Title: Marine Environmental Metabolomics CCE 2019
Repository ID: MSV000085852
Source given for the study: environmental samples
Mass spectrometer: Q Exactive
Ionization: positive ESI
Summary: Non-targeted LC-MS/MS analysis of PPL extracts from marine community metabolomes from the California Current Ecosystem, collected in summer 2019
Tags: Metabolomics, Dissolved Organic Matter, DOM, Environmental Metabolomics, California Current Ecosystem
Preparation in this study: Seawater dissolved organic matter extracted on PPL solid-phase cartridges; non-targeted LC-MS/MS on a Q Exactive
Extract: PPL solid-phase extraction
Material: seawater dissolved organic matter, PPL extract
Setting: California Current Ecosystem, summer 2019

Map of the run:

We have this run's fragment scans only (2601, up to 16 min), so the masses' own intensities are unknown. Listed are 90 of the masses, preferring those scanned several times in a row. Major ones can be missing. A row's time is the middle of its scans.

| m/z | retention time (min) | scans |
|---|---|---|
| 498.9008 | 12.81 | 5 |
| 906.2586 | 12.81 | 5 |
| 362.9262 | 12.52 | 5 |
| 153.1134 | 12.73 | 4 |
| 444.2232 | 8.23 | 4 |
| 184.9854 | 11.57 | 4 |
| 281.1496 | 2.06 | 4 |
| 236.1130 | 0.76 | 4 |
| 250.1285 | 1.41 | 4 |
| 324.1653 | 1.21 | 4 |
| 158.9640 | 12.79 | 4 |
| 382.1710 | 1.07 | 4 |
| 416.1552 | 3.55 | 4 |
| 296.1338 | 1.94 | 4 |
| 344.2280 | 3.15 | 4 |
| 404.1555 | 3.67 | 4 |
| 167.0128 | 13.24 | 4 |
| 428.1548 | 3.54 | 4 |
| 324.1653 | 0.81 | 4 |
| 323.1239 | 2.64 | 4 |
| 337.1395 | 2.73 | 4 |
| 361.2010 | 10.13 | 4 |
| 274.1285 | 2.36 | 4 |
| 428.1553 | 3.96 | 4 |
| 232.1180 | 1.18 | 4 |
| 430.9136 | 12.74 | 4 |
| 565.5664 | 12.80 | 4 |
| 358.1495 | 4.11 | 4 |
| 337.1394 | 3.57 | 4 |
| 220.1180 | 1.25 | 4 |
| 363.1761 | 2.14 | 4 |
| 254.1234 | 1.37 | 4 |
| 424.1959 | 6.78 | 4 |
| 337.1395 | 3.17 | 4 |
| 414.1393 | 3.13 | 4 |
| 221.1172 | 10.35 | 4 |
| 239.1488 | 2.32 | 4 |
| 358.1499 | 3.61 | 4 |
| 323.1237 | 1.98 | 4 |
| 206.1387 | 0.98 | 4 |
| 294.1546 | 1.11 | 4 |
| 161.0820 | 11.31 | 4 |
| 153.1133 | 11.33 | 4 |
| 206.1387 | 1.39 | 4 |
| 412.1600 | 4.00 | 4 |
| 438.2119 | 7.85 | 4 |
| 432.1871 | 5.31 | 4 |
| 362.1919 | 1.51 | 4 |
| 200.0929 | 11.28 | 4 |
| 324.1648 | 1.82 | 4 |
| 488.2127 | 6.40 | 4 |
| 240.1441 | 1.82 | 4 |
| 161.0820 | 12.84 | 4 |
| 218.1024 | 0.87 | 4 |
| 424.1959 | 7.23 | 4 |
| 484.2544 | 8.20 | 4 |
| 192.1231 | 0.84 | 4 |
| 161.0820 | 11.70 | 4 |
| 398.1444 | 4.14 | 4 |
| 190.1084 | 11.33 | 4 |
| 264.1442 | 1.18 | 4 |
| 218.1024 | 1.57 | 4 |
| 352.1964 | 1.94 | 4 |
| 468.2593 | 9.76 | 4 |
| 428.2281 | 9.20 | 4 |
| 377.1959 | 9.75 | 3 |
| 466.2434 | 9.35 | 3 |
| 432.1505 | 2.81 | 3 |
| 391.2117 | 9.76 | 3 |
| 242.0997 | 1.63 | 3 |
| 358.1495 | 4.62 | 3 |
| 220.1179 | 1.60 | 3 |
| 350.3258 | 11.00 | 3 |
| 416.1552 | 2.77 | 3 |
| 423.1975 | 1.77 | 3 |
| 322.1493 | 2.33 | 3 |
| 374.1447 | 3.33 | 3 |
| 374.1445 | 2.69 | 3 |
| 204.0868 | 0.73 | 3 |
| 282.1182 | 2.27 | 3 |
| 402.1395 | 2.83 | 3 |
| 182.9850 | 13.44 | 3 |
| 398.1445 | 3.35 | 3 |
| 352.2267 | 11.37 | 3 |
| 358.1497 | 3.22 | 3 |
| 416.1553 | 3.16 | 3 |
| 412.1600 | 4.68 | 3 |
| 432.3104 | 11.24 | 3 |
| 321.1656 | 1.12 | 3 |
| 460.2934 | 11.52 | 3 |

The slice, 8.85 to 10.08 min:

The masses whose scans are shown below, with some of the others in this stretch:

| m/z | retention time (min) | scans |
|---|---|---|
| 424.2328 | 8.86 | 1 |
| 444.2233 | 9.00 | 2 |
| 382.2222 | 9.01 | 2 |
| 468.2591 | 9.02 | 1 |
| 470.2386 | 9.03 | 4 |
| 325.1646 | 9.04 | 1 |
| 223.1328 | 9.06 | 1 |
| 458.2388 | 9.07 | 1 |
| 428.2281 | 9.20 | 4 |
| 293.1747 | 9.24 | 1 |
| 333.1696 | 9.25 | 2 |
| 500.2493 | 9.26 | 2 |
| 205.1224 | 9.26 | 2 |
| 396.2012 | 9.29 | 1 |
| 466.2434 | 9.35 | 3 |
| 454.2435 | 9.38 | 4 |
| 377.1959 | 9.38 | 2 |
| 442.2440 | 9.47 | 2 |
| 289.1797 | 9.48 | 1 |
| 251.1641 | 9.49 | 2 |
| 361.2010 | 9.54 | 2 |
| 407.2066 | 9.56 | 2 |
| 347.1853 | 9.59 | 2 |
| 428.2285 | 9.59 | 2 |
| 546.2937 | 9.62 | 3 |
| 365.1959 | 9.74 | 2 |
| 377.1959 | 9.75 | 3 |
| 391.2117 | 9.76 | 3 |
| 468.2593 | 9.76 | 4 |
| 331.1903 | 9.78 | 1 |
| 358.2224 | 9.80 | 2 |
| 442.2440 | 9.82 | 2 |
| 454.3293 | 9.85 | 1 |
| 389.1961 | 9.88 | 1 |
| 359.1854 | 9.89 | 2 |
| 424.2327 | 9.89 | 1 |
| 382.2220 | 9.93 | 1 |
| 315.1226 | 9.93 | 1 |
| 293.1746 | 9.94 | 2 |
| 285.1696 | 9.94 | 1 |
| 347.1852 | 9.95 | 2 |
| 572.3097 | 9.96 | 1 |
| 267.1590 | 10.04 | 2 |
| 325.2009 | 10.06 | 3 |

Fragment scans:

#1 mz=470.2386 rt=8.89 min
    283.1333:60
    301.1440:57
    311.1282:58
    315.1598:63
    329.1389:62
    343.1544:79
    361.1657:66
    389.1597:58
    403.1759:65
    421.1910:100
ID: The ion is C23H36NO9+.

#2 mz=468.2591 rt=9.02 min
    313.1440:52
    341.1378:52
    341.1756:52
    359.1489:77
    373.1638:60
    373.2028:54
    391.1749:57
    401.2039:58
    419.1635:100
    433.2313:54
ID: The ion is C24H38NO8+. Some main peaks are unassigned, so the spectrum may be mixed.

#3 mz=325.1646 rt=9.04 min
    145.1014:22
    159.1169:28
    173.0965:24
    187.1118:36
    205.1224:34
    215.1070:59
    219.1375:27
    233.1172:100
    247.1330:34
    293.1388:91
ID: Likely formula C17H24O6 ([M+H]+, ion C17H25O6+).
Fragment ions: 145.1014: C11H13+; 159.1169: C12H15+; 173.0965: C12H13O+; 187.1118: C13H15O+; 205.1224: C13H17O2+; 215.1070: C14H15O2+; 233.1172: C14H17O3+; 247.1330: C15H19O3+; 293.1388: C16H21O5+

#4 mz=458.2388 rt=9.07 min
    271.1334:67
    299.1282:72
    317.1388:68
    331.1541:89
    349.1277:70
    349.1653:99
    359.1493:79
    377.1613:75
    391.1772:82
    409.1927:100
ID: Likely formula C22H32O9 ([M+NH4]+, ion C22H36NO9+).

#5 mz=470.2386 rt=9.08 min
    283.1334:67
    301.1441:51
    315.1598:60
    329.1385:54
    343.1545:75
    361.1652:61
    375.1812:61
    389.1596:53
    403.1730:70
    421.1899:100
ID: Likely formula C23H32O9 ([M+NH4]+, ion C23H36NO9+).

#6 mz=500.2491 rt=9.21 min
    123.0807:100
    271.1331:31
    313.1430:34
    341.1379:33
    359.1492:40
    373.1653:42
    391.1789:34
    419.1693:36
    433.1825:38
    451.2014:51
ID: Likely formula C24H34O10 ([M+NH4]+, ion C24H38NO10+).
Fragment ions: 123.0807: C8H11O+; 271.1331: C17H19O3+; 373.1653: C21H25O6+

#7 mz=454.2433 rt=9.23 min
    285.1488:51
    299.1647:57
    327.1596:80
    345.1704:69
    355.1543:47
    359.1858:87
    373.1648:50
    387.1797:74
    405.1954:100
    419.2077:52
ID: Likely formula C23H32O8 ([M+NH4]+, ion C23H36NO8+).
Fragment ions: 327.1596: C20H23O4+; 345.1704: C20H25O5+; 355.1543: C21H23O5+; 359.1858: C21H27O5+; 373.1648: C21H25O6+; 387.1797: C22H27O6+; 419.2077: C23H31O7+

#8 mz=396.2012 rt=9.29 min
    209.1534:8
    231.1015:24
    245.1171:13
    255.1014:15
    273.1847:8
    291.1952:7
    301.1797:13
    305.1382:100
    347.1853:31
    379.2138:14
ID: Likely formula C20H26O7 ([M+NH4]+, ion C20H30NO7+).
Fragment ions: 209.1534: C13H21O2+; 231.1015: C14H15O3+; 245.1171: C15H17O3+; 273.1847: C18H25O2+; 291.1952: C18H27O3+; 301.1797: C19H25O3+; 305.1382: C17H21O5+
Chance of each structure for C20H26O7 [M+NH4]+: COC(=O)CC1OC(=O)C=C2C3(C)CCCC(C)(C(C)=O)C3C(O)C3OC213 (12%); not listed (88%)

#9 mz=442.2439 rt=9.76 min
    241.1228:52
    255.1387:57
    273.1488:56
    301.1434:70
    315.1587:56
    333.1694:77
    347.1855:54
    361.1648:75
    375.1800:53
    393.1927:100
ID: Likely formula C22H32O8 ([M+NH4]+, ion C22H36NO8+).
Fragment ions: 241.1228: C16H17O2+; 315.1587: C19H23O4+; 333.1694: C19H25O5+; 347.1855: C20H27O5+; 361.1648: C20H25O6+; 375.1800: C21H27O6+; 393.1927: C21H29O7+

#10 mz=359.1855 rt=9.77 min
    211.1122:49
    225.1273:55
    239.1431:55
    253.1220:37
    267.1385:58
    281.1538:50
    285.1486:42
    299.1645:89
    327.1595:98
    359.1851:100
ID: The ion is C21H27O5+.
Fragment ions: 211.1122: C15H15O+; 225.1273: C16H17O+; 239.1431: C17H19O+; 253.1220: C17H17O2+; 267.1385: C18H19O2+; 281.1538: C19H21O2+; 285.1486: C18H21O3+; 299.1645: C19H23O3+; 327.1595: C20H23O4+; 359.1851: C21H27O5+ (precursor)

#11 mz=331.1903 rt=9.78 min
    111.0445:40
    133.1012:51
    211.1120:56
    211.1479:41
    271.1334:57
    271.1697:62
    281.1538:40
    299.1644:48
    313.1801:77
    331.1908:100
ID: The ion is C20H27O4+.
Fragment ions: 111.0445: C6H7O2+; 133.1012: C10H13+; 211.1120: C15H15O+; 211.1479: C16H19+; 271.1334: C17H19O3+; 271.1697: C18H23O2+; 281.1538: C19H21O2+; 299.1644: C19H23O3+; 313.1801: C20H25O3+; 331.1908: C20H27O4+ (precursor)

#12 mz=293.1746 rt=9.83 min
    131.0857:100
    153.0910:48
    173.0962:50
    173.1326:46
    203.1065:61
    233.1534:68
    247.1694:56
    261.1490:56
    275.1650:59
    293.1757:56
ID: The ion is C17H25O4+.
Fragment ions: 131.0857: C10H11+; 153.0910: C9H13O2+; 173.0962: C12H13O+; 173.1326: C13H17+; 203.1065: C13H15O2+; 233.1534: C15H21O2+; 247.1694: C16H23O2+; 261.1490: C16H21O3+; 275.1650: C17H23O3+; 293.1757: C17H25O4+ (precursor)

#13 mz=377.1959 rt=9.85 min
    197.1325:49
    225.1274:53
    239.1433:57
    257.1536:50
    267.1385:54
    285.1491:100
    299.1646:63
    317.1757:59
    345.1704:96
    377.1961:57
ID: The ion is C21H29O6+. Likely class: Prenol lipids.
Fragment ions: 197.1325: C15H17+; 225.1274: C16H17O+; 239.1433: C17H19O+; 257.1536: C17H21O2+; 267.1385: C18H19O2+; 285.1491: C18H21O3+; 299.1646: C19H23O3+; 317.1757: C19H25O4+; 345.1704: C20H25O5+; 377.1961: C21H29O6+ (precursor)

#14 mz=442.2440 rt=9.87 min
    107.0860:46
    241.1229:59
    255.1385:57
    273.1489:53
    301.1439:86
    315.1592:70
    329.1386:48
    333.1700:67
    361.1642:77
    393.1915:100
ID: Likely formula C22H32O8 ([M+NH4]+, ion C22H36NO8+).
Fragment ions: 107.0860: C8H11+; 241.1229: C16H17O2+; 315.1592: C19H23O4+; 329.1386: C19H21O5+; 333.1700: C19H25O5+; 361.1642: C20H25O6+; 393.1915: C21H29O7+

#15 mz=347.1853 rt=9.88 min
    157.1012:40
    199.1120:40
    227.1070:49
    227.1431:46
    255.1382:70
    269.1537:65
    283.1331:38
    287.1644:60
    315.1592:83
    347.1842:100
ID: The ion is C20H27O5+. May be an in-source fragment.
Fragment ions: 157.1012: C12H13+; 199.1120: C14H15O+; 227.1070: C15H15O2+; 227.1431: C16H19O+; 255.1382: C17H19O2+; 269.1537: C18H21O2+; 283.1331: C18H19O3+; 287.1644: C18H23O3+; 315.1592: C19H23O4+; 347.1842: C20H27O5+ (precursor)

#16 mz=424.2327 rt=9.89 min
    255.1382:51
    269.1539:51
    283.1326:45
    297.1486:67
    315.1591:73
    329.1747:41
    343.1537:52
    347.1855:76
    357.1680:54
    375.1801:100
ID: Likely formula C22H30O7 ([M+NH4]+, ion C22H34NO7+).
Fragment ions: 297.1486: C19H21O3+; 315.1591: C19H23O4+; 329.1747: C20H25O4+; 343.1537: C20H23O5+; 347.1855: C20H27O5+; 375.1801: C21H27O6+

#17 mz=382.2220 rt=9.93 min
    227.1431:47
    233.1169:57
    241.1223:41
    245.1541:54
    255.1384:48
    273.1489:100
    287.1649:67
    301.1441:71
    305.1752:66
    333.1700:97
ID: Likely formula C20H28O6 ([M+NH4]+, ion C20H32NO6+).
Fragment ions: 233.1169: C14H17O3+; 245.1541: C16H21O2+; 255.1384: C17H19O2+; 273.1489: C17H21O3+; 287.1649: C18H23O3+; 301.1441: C18H21O4+; 305.1752: C18H25O4+; 333.1700: C19H25O5+

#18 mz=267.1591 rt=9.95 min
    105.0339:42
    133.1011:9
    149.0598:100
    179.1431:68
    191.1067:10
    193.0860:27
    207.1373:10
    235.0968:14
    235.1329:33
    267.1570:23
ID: The ion is C15H23O4+. Likely class: Benzene and substituted derivatives.
Fragment ions: 105.0339: C7H5O+; 133.1011: C10H13+; 149.0598: C9H9O2+; 179.1431: C12H19O+; 191.1067: C12H15O2+; 193.0860: C11H13O3+; 235.1329: C14H19O3+; 267.1570: C15H23O4+ (precursor)

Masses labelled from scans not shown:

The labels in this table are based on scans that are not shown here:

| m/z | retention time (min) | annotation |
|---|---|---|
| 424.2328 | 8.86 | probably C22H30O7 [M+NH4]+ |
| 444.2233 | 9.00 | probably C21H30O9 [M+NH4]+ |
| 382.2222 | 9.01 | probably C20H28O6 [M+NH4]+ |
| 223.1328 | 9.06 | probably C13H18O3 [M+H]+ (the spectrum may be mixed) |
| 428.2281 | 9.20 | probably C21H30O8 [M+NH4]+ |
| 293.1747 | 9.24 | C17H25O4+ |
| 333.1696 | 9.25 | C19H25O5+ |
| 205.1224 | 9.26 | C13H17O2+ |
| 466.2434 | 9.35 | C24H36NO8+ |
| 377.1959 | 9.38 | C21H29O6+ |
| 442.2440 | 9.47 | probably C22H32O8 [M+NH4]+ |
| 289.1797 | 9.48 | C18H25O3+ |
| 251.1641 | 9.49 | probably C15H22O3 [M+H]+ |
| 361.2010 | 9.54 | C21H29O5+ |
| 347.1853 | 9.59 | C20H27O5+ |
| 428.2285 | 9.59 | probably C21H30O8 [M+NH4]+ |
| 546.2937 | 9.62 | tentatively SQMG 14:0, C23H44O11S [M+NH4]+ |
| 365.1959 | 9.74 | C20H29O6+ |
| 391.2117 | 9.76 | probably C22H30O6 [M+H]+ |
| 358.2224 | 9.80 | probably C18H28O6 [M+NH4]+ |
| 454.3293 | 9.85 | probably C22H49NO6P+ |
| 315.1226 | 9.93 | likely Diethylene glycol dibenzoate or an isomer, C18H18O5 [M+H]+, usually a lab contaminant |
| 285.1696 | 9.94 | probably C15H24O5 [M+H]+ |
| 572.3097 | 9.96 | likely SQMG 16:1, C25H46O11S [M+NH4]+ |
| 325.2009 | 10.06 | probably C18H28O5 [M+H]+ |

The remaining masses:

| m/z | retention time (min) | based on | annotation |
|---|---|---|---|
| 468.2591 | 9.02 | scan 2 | probably C24H38NO8+ (the spectrum may be mixed) |
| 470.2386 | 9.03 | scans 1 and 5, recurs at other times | probably C23H32O9 [M+NH4]+ (perhaps background, or a peak's tail) |
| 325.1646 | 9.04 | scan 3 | probably C17H24O6 [M+H]+ |
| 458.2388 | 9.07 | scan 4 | probably C22H32O9 [M+NH4]+ |
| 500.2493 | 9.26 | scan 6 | probably C24H34O10 [M+NH4]+ |
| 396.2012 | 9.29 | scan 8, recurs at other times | probably C20H26O7 [M+NH4]+ (perhaps background, or a peak's tail) |
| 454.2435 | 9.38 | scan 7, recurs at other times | probably C23H32O8 [M+NH4]+ (perhaps background, or a peak's tail) |
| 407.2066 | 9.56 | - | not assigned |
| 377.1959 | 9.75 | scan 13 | C21H29O6+ |
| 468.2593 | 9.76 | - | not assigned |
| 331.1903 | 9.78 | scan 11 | C20H27O4+ |
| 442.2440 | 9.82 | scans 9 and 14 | probably C22H32O8 [M+NH4]+ |
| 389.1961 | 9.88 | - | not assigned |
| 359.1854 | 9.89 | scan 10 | C21H27O5+ |
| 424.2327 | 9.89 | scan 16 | probably C22H30O7 [M+NH4]+ |
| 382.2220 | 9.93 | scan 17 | probably C20H28O6 [M+NH4]+ |
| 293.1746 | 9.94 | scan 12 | C17H25O4+ |
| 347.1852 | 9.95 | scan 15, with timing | probably [M+H-H2O]+ of the molecule that gives 382.2220 (C20H28O6) |
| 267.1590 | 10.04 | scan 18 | C15H23O4+ |

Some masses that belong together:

- At 9.93 min, 2 masses probably come from one molecule, C20H28O6: 382.2220 [M+NH4]+ and 347.1852 [M+H-H2O]+.